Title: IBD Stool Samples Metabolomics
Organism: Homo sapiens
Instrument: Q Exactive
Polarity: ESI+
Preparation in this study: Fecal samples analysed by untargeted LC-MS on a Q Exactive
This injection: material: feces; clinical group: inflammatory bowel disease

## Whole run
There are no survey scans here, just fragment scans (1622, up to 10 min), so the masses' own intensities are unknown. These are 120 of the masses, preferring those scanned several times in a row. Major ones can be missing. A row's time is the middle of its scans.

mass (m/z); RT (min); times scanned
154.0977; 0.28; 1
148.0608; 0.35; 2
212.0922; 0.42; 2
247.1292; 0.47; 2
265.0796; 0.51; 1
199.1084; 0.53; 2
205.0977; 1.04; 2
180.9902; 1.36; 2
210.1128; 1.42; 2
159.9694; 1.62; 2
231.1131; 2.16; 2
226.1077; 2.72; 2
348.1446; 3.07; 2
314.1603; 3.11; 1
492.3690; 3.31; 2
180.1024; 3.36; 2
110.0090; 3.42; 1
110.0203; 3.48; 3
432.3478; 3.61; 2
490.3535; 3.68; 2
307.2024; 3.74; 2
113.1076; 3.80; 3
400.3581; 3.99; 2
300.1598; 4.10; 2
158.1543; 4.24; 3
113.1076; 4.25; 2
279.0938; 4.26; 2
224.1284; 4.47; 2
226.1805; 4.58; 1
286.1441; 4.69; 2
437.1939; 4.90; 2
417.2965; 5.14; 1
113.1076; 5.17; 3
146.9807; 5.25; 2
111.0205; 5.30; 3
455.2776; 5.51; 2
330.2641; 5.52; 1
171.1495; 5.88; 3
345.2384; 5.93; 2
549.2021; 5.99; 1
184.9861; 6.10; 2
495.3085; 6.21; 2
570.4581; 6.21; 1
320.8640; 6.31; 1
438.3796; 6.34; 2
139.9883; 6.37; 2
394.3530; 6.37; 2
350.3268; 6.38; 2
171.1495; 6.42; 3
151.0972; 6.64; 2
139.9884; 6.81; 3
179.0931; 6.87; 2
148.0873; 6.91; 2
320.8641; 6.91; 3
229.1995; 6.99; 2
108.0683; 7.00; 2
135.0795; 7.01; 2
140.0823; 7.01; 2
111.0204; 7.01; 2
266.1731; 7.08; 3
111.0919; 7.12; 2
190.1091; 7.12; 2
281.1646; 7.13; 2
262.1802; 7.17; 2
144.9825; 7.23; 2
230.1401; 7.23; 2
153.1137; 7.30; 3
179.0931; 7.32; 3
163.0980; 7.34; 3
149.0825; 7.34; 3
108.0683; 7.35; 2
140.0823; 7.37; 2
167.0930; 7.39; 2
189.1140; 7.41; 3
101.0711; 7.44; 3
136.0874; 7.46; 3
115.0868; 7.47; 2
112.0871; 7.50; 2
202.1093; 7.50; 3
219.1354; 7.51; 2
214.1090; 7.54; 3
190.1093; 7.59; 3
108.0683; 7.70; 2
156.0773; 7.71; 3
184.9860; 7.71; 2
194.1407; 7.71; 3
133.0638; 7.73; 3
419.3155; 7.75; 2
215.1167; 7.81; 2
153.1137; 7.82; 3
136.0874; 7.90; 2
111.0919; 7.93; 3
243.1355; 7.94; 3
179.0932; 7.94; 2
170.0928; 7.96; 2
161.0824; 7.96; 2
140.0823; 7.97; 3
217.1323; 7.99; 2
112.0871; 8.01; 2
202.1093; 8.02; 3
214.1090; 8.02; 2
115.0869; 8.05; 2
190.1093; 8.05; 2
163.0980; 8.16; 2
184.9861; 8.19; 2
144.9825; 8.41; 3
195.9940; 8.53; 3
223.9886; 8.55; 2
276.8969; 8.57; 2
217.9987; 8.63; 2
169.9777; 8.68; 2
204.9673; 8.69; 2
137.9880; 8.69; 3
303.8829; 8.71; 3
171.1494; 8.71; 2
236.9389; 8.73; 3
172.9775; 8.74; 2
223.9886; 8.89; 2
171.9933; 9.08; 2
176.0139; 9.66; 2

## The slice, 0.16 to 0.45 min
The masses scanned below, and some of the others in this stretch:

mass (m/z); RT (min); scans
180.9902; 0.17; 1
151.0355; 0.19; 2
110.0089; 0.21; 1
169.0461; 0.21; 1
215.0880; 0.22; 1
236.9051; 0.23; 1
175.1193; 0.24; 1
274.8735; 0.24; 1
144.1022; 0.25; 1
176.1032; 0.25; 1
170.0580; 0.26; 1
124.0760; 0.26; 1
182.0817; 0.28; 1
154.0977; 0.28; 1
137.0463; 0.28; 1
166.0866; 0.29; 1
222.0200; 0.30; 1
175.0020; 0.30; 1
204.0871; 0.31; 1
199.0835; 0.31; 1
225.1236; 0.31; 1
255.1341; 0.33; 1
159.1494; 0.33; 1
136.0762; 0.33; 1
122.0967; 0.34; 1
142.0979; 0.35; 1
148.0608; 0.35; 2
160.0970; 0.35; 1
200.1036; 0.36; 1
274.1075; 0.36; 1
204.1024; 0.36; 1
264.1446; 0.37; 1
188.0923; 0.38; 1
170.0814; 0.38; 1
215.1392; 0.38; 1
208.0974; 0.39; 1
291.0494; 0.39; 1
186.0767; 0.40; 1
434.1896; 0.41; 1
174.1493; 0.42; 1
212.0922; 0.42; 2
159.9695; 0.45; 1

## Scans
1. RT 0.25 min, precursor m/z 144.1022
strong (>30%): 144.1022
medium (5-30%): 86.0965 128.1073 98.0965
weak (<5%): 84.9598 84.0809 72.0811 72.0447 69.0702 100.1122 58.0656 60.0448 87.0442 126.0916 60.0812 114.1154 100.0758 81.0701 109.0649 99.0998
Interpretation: Ion formula C7H14NO2+; adduct and structure open.
Assigned peaks: 58.0656 C3H8N+ (loss of C4H6O2) | 60.0448 C2H6NO+ (loss of C5H8O) | 69.0702 C5H9+ (loss of C2H5NO2) | 72.0447 C3H6NO+ (loss of C4H8O) | 72.0811 C4H10N+ (loss of C3H4O2) | 84.0809 C5H10N+ (loss of C2H4O2) | 86.0965 C5H12N+ (loss of C2H2O2) | 87.0442 C4H7O2+ (loss of C3H7N) | 98.0965 C6H12N+ (loss of CH2O2) | 100.1122 C6H14N+ (loss of CO2) | 126.0916 C7H12NO+ (loss of H2O) | 144.1022 C7H14NO2+ precursor

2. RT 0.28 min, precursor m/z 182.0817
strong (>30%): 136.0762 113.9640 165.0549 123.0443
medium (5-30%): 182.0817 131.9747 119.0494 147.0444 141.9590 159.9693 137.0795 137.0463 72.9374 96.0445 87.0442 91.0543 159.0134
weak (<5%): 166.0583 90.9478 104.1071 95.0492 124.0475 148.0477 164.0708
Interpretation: Likely Tyrosine, NC(Cc1ccc(O)cc1)C(=O)O (C9H11NO3, [M+H]+). Class: Carboxylic acids and derivatives.
Assigned peaks: 87.0442 C4H7O2+ (loss of C5H5NO) | 91.0543 C7H7+ benzyl/tropylium | 96.0445 C5H6NO+ (loss of C4H6O2) | 119.0494 C8H7O+ (loss of CH5NO2) | 123.0443 C7H7O2+ (loss of C2H5NO) | 136.0762 C8H10NO+ tyrosine immonium | 147.0444 C9H7O2+ (loss of H2O + NH3) | 165.0549 C9H9O3+ (loss of NH3) | 182.0817 C9H12NO3+ precursor
Ranked candidates for C9H11NO3 [M+H]+: Tyrosine, NC(Cc1ccc(O)cc1)C(=O)O (79%) | not listed (21%)

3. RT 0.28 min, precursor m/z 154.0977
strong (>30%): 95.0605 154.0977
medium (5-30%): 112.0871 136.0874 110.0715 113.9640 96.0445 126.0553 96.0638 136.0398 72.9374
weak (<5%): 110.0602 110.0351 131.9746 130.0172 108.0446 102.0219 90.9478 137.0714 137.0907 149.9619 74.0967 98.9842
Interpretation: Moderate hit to N-Acetylhistamine, CC(O)=NCCc1cnc[nH]1; C7H11N3O as [M+H]+. The formula is firmer than the structure. (Organic acids and derivatives / Carboxylic acids and derivatives).
Assigned peaks: 95.0605 C5H7N2+ (loss of C2H5NO) | 112.0871 C5H10N3+ (loss of C2H2O) | 136.0874 C7H10N3+ (loss of H2O) | 154.0977 C7H12N3O+ precursor

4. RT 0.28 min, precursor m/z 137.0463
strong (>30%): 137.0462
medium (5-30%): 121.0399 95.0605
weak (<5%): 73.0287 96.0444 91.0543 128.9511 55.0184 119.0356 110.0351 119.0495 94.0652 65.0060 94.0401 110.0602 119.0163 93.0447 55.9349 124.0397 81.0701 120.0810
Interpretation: Ion formula C5H5N4O+; adduct and structure open.

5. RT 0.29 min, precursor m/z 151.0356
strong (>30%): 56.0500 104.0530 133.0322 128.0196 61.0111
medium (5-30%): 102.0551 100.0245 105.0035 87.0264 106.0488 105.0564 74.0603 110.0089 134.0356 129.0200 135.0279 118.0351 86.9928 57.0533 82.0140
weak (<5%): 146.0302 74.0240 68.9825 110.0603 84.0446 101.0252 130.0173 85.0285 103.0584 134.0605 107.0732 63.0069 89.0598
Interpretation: Probably not a sample metabolite as such: magnesium adduct ion, MgC5H7N2O2+. A better scan would help confirm this.

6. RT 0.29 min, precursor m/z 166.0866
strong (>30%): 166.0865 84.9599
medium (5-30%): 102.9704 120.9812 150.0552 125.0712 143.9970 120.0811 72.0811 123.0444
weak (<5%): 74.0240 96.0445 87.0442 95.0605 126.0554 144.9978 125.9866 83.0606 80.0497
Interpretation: Ion formula C9H12NO2+; adduct and structure open. A better scan would help confirm this. Much of the strong signal is not assigned to this ion.

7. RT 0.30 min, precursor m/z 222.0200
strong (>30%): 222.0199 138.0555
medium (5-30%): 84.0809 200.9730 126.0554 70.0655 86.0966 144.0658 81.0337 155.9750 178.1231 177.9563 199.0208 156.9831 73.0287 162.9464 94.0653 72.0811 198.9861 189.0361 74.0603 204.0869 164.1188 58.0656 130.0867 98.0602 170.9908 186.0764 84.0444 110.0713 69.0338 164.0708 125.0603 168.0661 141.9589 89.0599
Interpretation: Best ion formula, uncertain: C5H13KNO4S+. This spectrum alone may not be enough to confirm it.

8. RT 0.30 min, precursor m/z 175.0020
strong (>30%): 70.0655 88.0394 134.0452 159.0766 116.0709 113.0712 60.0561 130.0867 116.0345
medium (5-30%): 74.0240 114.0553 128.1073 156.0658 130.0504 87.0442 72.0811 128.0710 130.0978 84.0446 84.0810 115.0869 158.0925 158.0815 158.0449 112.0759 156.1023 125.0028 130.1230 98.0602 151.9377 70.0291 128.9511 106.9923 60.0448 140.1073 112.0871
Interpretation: Best ion formula, uncertain: C5H4KN4O+. Another ion of the same compound would help confirm this. Much of the strong signal is not assigned to this ion.

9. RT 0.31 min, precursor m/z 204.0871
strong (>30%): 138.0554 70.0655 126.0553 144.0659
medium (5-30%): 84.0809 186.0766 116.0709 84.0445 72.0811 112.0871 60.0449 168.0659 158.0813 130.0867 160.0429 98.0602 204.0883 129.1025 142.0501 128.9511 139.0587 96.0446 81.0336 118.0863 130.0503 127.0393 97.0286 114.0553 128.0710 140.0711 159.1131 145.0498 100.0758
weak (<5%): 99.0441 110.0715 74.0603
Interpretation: [M+H-H2O]+ of C8H15NO6; probably N-acetylglucosamine, CC(=O)NC1C(O)OC(CO)C(O)C1O or a near isomer. Class: Organooxygen compounds.
Assigned peaks: 60.0449 C2H6NO+ (loss of C6H8O4) | 70.0655 C4H8N+ (loss of C4H6O5) | 72.0811 C4H10N+ (loss of C4H4O5) | 74.0603 C3H8NO+ (loss of C5H6O4) | 81.0336 C5H5O+ (loss of C3H9NO4) | 84.0445 C4H6NO+ (loss of C4H8O4) | 84.0809 C5H10N+ (loss of C3H4O5) | 96.0446 C5H6NO+ (loss of C3H8O4) | 97.0286 C5H5O2+ (loss of C3H9NO3) | 98.0602 C5H8NO+ (loss of C3H6O4) | 99.0441 C5H7O2+ (loss of C3H7NO3) | 100.0758 C5H10NO+ (loss of C3H4O4) | 114.0553 C5H8NO2+ (loss of C3H6O3) | 116.0709 C5H10NO2+ (loss of C3H4O3) | 118.0863 C5H12NO2+ (loss of C3H2O3) | 126.0553 C6H8NO2+ (loss of C2H6O3) | 127.0393 C6H7O3+ (loss of C2H7NO2) | 128.0710 C6H10NO2+ (loss of C2H4O3) | 130.0503 C5H8NO3+ (loss of C3H6O2) | 130.0867 C6H12NO2+ (loss of C2H2O3) | 138.0554 C7H8NO2+ | 140.0711 C7H10NO2+ (loss of CH2O2 + H2O) | 142.0501 C6H8NO3+ (loss of C2H6O2) | 144.0659 C6H10NO3+ (loss of C2H4O2) | 145.0498 C6H9O4+ (loss of C2H5NO) | 158.0813 C7H12NO3+ (loss of CH2O2) | 168.0659 C8H10NO3+ (loss of 2 H2O) | 186.0766 C8H12NO4+ (loss of H2O) | 204.0883 C8H14NO5+ precursor
Ranked candidates for C8H15NO6 [M+H-H2O]+: N-acetylglucosamine, CC(=O)NC1C(O)OC(CO)C(O)C1O (38%) | N-Acetyl-D-Mannosamine, CC(=O)NC(C=O)C(O)C(O)C(O)CO (5%) | CC(=O)NC1C(O)C(O)OC(CO)C1O (4%) | not listed (53%)

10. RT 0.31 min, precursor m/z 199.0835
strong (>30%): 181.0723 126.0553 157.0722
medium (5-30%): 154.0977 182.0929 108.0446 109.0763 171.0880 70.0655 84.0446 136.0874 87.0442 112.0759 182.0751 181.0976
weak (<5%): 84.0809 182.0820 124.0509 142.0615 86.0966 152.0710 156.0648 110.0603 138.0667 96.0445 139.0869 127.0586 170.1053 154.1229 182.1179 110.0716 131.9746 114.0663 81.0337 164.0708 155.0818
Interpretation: C7H11N4O3+; most likely C7H10N4O3 as [M+H]+. No structure assigned.
Assigned peaks: 70.0655 C4H8N+ (loss of C3H3N3O3) | 84.0446 C4H6NO+ (loss of C3H5N3O2) | 84.0809 C5H10N+ (loss of C2HN3O3) | 87.0442 C4H7O2+ (loss of C3H4N4O) | 108.0446 C6H6NO+ (loss of CH5N3O2) | 109.0763 C6H9N2+ (loss of CH2N2O3) | 112.0759 C6H10NO+ (loss of CHN3O2) | 124.0509 C5H6N3O+ (loss of C2H5NO2) | 126.0553 C6H8NO2+ (loss of CH3N3O) | 142.0615 C5H8N3O2+ (loss of C2H3NO) | 157.0722 C5H9N4O2+ (loss of C2H2O) | 171.0880 C6H11N4O2+ (loss of CO) | 181.0723 C7H9N4O2+ (loss of H2O)
Ranked candidates for C7H10N4O3 [M+H]+: 5-Acetylamino-6-amino-3-methyluracil, CC(=O)Nc1c(N)[nH]c(=O)n(C)c1=O (35%) | 6-Amino-5-formamido-1,3-dimethyluracil, Cn1c(N)c(NC=O)c(=O)n(C)c1=O (5%) | not listed (60%)

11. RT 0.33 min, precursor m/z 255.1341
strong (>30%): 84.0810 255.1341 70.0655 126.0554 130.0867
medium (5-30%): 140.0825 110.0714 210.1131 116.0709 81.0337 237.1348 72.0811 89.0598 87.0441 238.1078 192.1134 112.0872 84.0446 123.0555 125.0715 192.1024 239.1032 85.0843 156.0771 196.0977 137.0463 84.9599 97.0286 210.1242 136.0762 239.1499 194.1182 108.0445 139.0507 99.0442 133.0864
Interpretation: C12H19N2O4+; most likely C12H18N2O4 as [M+H]+. No structure assigned. Class: Carboxylic acids and derivatives.
Assigned peaks: 70.0655 C4H8N+ (loss of C8H11NO4) | 72.0811 C4H10N+ (loss of C8H9NO4) | 81.0337 C5H5O+ (loss of C7H14N2O3) | 84.0446 C4H6NO+ (loss of C8H13NO3) | 84.0810 C5H10N+ (loss of C7H9NO4) | 87.0441 C4H7O2+ (loss of C8H12N2O2) | 89.0598 C4H9O2+ (loss of C8H10N2O2) | 97.0286 C5H5O2+ (loss of C7H14N2O2) | 99.0442 C5H7O2+ (loss of C7H12N2O2) | 108.0445 C6H6NO+ (loss of C6H13NO3) | 116.0709 C5H10NO2+ (loss of C7H9NO2) | 123.0555 C6H7N2O+ (loss of C6H12O3) | 125.0715 C6H9N2O+ (loss of C6H10O3) | 126.0554 C6H8NO2+ (loss of C6H11NO2) | 130.0867 C6H12NO2+ (loss of C6H7NO2) | 133.0864 C6H13O3+ (loss of C6H6N2O) | 136.0762 C8H10NO+ (loss of C4H9NO3) | 139.0507 C6H7N2O2+ (loss of C6H12O2) | 192.1024 C11H14NO2+ (loss of CH5NO2) | 194.1182 C11H16NO2+ (loss of CH3NO2) | 196.0977 C10H14NO3+ (loss of C2H5NO) | 210.1131 C11H16NO3+ (loss of CH3NO) | 238.1078 C12H16NO4+ (loss of NH3) | 239.1032 C11H15N2O4+ (loss of CH4) | 255.1341 C12H19N2O4+ precursor

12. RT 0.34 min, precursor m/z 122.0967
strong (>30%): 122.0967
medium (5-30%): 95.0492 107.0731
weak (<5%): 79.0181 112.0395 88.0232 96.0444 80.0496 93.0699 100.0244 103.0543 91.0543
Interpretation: C8H12N+; most likely C8H11N as [M+H]+. No structure assigned.

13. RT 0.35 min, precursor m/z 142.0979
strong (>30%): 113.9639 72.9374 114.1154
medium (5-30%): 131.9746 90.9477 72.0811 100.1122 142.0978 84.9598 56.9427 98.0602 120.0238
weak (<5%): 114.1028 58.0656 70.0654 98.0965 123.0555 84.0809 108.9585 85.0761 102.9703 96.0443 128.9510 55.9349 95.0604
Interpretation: Best ion formula, uncertain: C6H12N3O+. This spectrum alone may not be enough to confirm it. Much of the strong signal is not assigned to this ion.

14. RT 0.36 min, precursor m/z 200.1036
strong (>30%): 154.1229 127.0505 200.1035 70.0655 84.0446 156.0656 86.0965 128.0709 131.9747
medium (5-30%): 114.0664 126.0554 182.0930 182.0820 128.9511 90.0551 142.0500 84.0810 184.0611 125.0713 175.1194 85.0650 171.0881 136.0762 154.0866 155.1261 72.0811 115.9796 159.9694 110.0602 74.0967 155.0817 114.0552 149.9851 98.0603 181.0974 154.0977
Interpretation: Best ion formula, uncertain: C8H14N3O3+.
Assigned peaks: 70.0655 C4H8N+ (loss of C4H6N2O3) | 72.0811 C4H10N+ (loss of C4H4N2O3) | 74.0967 C4H12N+ (loss of C4H2N2O3) | 84.0446 C4H6NO+ (loss of C4H8N2O2) | 84.0810 C5H10N+ (loss of C3H4N2O3) | 85.0650 C5H9O+ (loss of C3H5N3O2) | 86.0965 C5H12N+ (loss of C3H2N2O3) | 90.0551 C3H8NO2+ (loss of C5H6N2O) | 98.0603 C5H8NO+ (loss of C3H6N2O2) | 110.0602 C6H8NO+ (loss of C2H6N2O2) | 114.0552 C5H8NO2+ (loss of C3H6N2O) | 114.0664 C4H8N3O+ (loss of C4H6O2) | 125.0713 C6H9N2O+ (loss of C2H5NO2) | 126.0554 C6H8NO2+ (loss of C2H6N2O) | 127.0505 C5H7N2O2+ (loss of C3H7NO) | 128.0709 C6H10NO2+ (loss of C2H4N2O) | 142.0500 C6H8NO3+ (loss of C2H6N2) | 154.0977 C7H12N3O+ (loss of CH2O2) | 155.0817 C7H11N2O2+ (loss of CH3NO) | 156.0656 C7H10NO3+ (loss of CH4N2) | 182.0930 C8H12N3O2+ (loss of H2O) | 200.1035 C8H14N3O3+ precursor

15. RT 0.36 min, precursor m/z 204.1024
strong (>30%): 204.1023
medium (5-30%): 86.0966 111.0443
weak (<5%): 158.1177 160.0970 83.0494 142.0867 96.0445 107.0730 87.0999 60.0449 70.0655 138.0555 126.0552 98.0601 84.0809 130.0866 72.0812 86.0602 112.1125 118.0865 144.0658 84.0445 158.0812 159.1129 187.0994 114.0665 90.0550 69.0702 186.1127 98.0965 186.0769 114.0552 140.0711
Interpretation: Best ion formula, uncertain: C12H14NO2+.

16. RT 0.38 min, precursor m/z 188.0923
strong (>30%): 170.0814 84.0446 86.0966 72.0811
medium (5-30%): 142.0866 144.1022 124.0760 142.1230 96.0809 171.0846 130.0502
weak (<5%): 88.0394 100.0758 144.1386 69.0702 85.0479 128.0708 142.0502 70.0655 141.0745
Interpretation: Ion formula C8H14NO4+; adduct and structure open. Class: Carboxylic acids and derivatives.
Assigned peaks: 72.0811 C4H10N+ (loss of C4H4O4) | 84.0446 C4H6NO+ (loss of C4H8O3) | 86.0966 C5H12N+ (loss of C3H2O4) | 88.0394 C3H6NO2+ (loss of C5H8O2) | 96.0809 C6H10N+ (loss of C2H4O4) | 124.0760 C7H10NO+ (loss of CH2O2 + H2O) | 130.0502 C5H8NO3+ (loss of C3H6O) | 142.0866 C7H12NO2+ (loss of CH2O2) | 144.1022 C7H14NO2+ (loss of CO2) | 170.0814 C8H12NO3+ (loss of H2O)

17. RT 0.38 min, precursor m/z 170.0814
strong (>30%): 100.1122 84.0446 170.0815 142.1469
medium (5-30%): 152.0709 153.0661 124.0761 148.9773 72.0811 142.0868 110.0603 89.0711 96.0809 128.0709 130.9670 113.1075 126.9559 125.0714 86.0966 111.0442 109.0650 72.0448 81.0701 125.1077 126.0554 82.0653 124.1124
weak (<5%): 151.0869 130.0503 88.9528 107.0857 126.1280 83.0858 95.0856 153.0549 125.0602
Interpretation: Best ion formula, uncertain: C8H12NO3+. Much of the strong signal is not assigned to this ion.

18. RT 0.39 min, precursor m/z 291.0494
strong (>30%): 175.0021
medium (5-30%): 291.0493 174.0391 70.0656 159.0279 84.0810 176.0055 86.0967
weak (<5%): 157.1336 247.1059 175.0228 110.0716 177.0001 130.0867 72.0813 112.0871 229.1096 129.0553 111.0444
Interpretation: [M+K]+ of C10H12N4O4; a weak lead is Deoxyinosine, O=c1[nH]cnc2c1ncn2C1CC(O)C(CO)O1 or something close to it. Another ion of the same compound would help confirm this.
Assigned peaks: 70.0656 C4H8N+ | 84.0810 C5H10N+ | 174.0391 C4H6N4O4+• | 291.0493 C10H12KN4O4+ precursor

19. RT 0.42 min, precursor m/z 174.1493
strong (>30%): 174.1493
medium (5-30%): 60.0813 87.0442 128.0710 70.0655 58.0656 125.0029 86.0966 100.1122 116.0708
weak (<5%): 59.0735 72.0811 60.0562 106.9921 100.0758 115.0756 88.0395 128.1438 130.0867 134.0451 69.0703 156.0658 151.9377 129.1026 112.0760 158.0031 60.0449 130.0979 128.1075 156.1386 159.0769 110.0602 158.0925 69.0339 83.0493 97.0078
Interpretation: Ion formula C9H20NO2+; adduct and structure open.
Assigned peaks: 58.0656 C3H8N+ (loss of C6H12O2) | 60.0449 C2H6NO+ (loss of C7H14O) | 60.0813 C3H10N+ (loss of C6H10O2) | 69.0339 C4H5O+ | 69.0703 C5H9+ (loss of C4H11NO2) | 70.0655 C4H8N+ (loss of C5H12O2) | 72.0811 C4H10N+ (loss of C5H10O2) | 83.0493 C5H7O+ | 86.0966 C5H12N+ (loss of C4H8O2) | 87.0442 C4H7O2+ (loss of C5H13N) | 88.0395 C3H6NO2+ (loss of C6H14) | 100.0758 C5H10NO+ (loss of C4H10O) | 100.1122 C6H14N+ (loss of C3H6O2) | 112.0760 C6H10NO+ | 115.0756 C6H11O2+ (loss of C3H9N) | 116.0708 C5H10NO2+ (loss of C4H10) | 128.1075 C7H14NO+ (loss of C2H6O) | 128.1438 C8H18N+ (loss of CH2O2) | 130.0867 C6H12NO2+ (loss of C3H8) | 156.1386 C9H18NO+ (loss of H2O) | 174.1493 C9H20NO2+ precursor

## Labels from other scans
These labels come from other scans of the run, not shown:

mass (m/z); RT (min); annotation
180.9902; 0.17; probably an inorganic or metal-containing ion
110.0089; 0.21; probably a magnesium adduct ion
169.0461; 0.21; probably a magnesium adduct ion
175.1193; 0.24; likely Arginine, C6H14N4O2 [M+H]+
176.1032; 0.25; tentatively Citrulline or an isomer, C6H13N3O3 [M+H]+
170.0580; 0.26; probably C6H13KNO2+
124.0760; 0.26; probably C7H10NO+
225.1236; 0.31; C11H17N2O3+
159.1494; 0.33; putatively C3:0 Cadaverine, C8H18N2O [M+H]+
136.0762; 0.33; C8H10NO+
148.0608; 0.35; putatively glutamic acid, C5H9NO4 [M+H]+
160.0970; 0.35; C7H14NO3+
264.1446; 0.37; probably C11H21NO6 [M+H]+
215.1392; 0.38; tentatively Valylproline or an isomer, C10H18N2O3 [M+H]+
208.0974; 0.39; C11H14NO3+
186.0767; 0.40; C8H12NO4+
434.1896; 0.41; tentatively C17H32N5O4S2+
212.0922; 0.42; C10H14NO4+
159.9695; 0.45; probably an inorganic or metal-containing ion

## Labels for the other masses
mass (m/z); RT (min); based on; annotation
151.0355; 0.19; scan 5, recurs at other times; probably a magnesium adduct ion (perhaps background, or a peak's tail)
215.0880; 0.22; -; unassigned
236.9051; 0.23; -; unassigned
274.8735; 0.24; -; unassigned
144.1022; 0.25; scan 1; C7H14NO2+
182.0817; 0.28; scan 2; likely Tyrosine, C9H11NO3 [M+H]+
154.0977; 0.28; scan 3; tentatively N-Acetylhistamine or an isomer, C7H11N3O [M+H]+
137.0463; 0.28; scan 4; probably C5H5N4O+
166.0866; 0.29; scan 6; probably C9H12NO2+ (the spectrum may be mixed)
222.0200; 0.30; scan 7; tentatively C5H13KNO4S+
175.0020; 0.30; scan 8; tentatively C5H4KN4O+ (the spectrum may be mixed)
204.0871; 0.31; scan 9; likely N-acetylglucosamine or an isomer, C8H15NO6 [M+H-H2O]+
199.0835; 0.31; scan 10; probably C7H10N4O3 [M+H]+
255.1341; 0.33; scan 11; probably C12H18N2O4 [M+H]+
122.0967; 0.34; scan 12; probably C8H11N [M+H]+
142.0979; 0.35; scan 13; tentatively C6H12N3O+ (the spectrum may be mixed)
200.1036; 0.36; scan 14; tentatively C8H14N3O3+
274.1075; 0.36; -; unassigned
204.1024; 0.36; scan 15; tentatively C12H14NO2+
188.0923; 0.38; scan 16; C8H14NO4+
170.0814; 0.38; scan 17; tentatively C8H12NO3+ (the spectrum may be mixed)
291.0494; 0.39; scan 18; tentatively Deoxyinosine or an isomer, C10H12N4O4 [M+K]+
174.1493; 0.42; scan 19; C9H20NO2+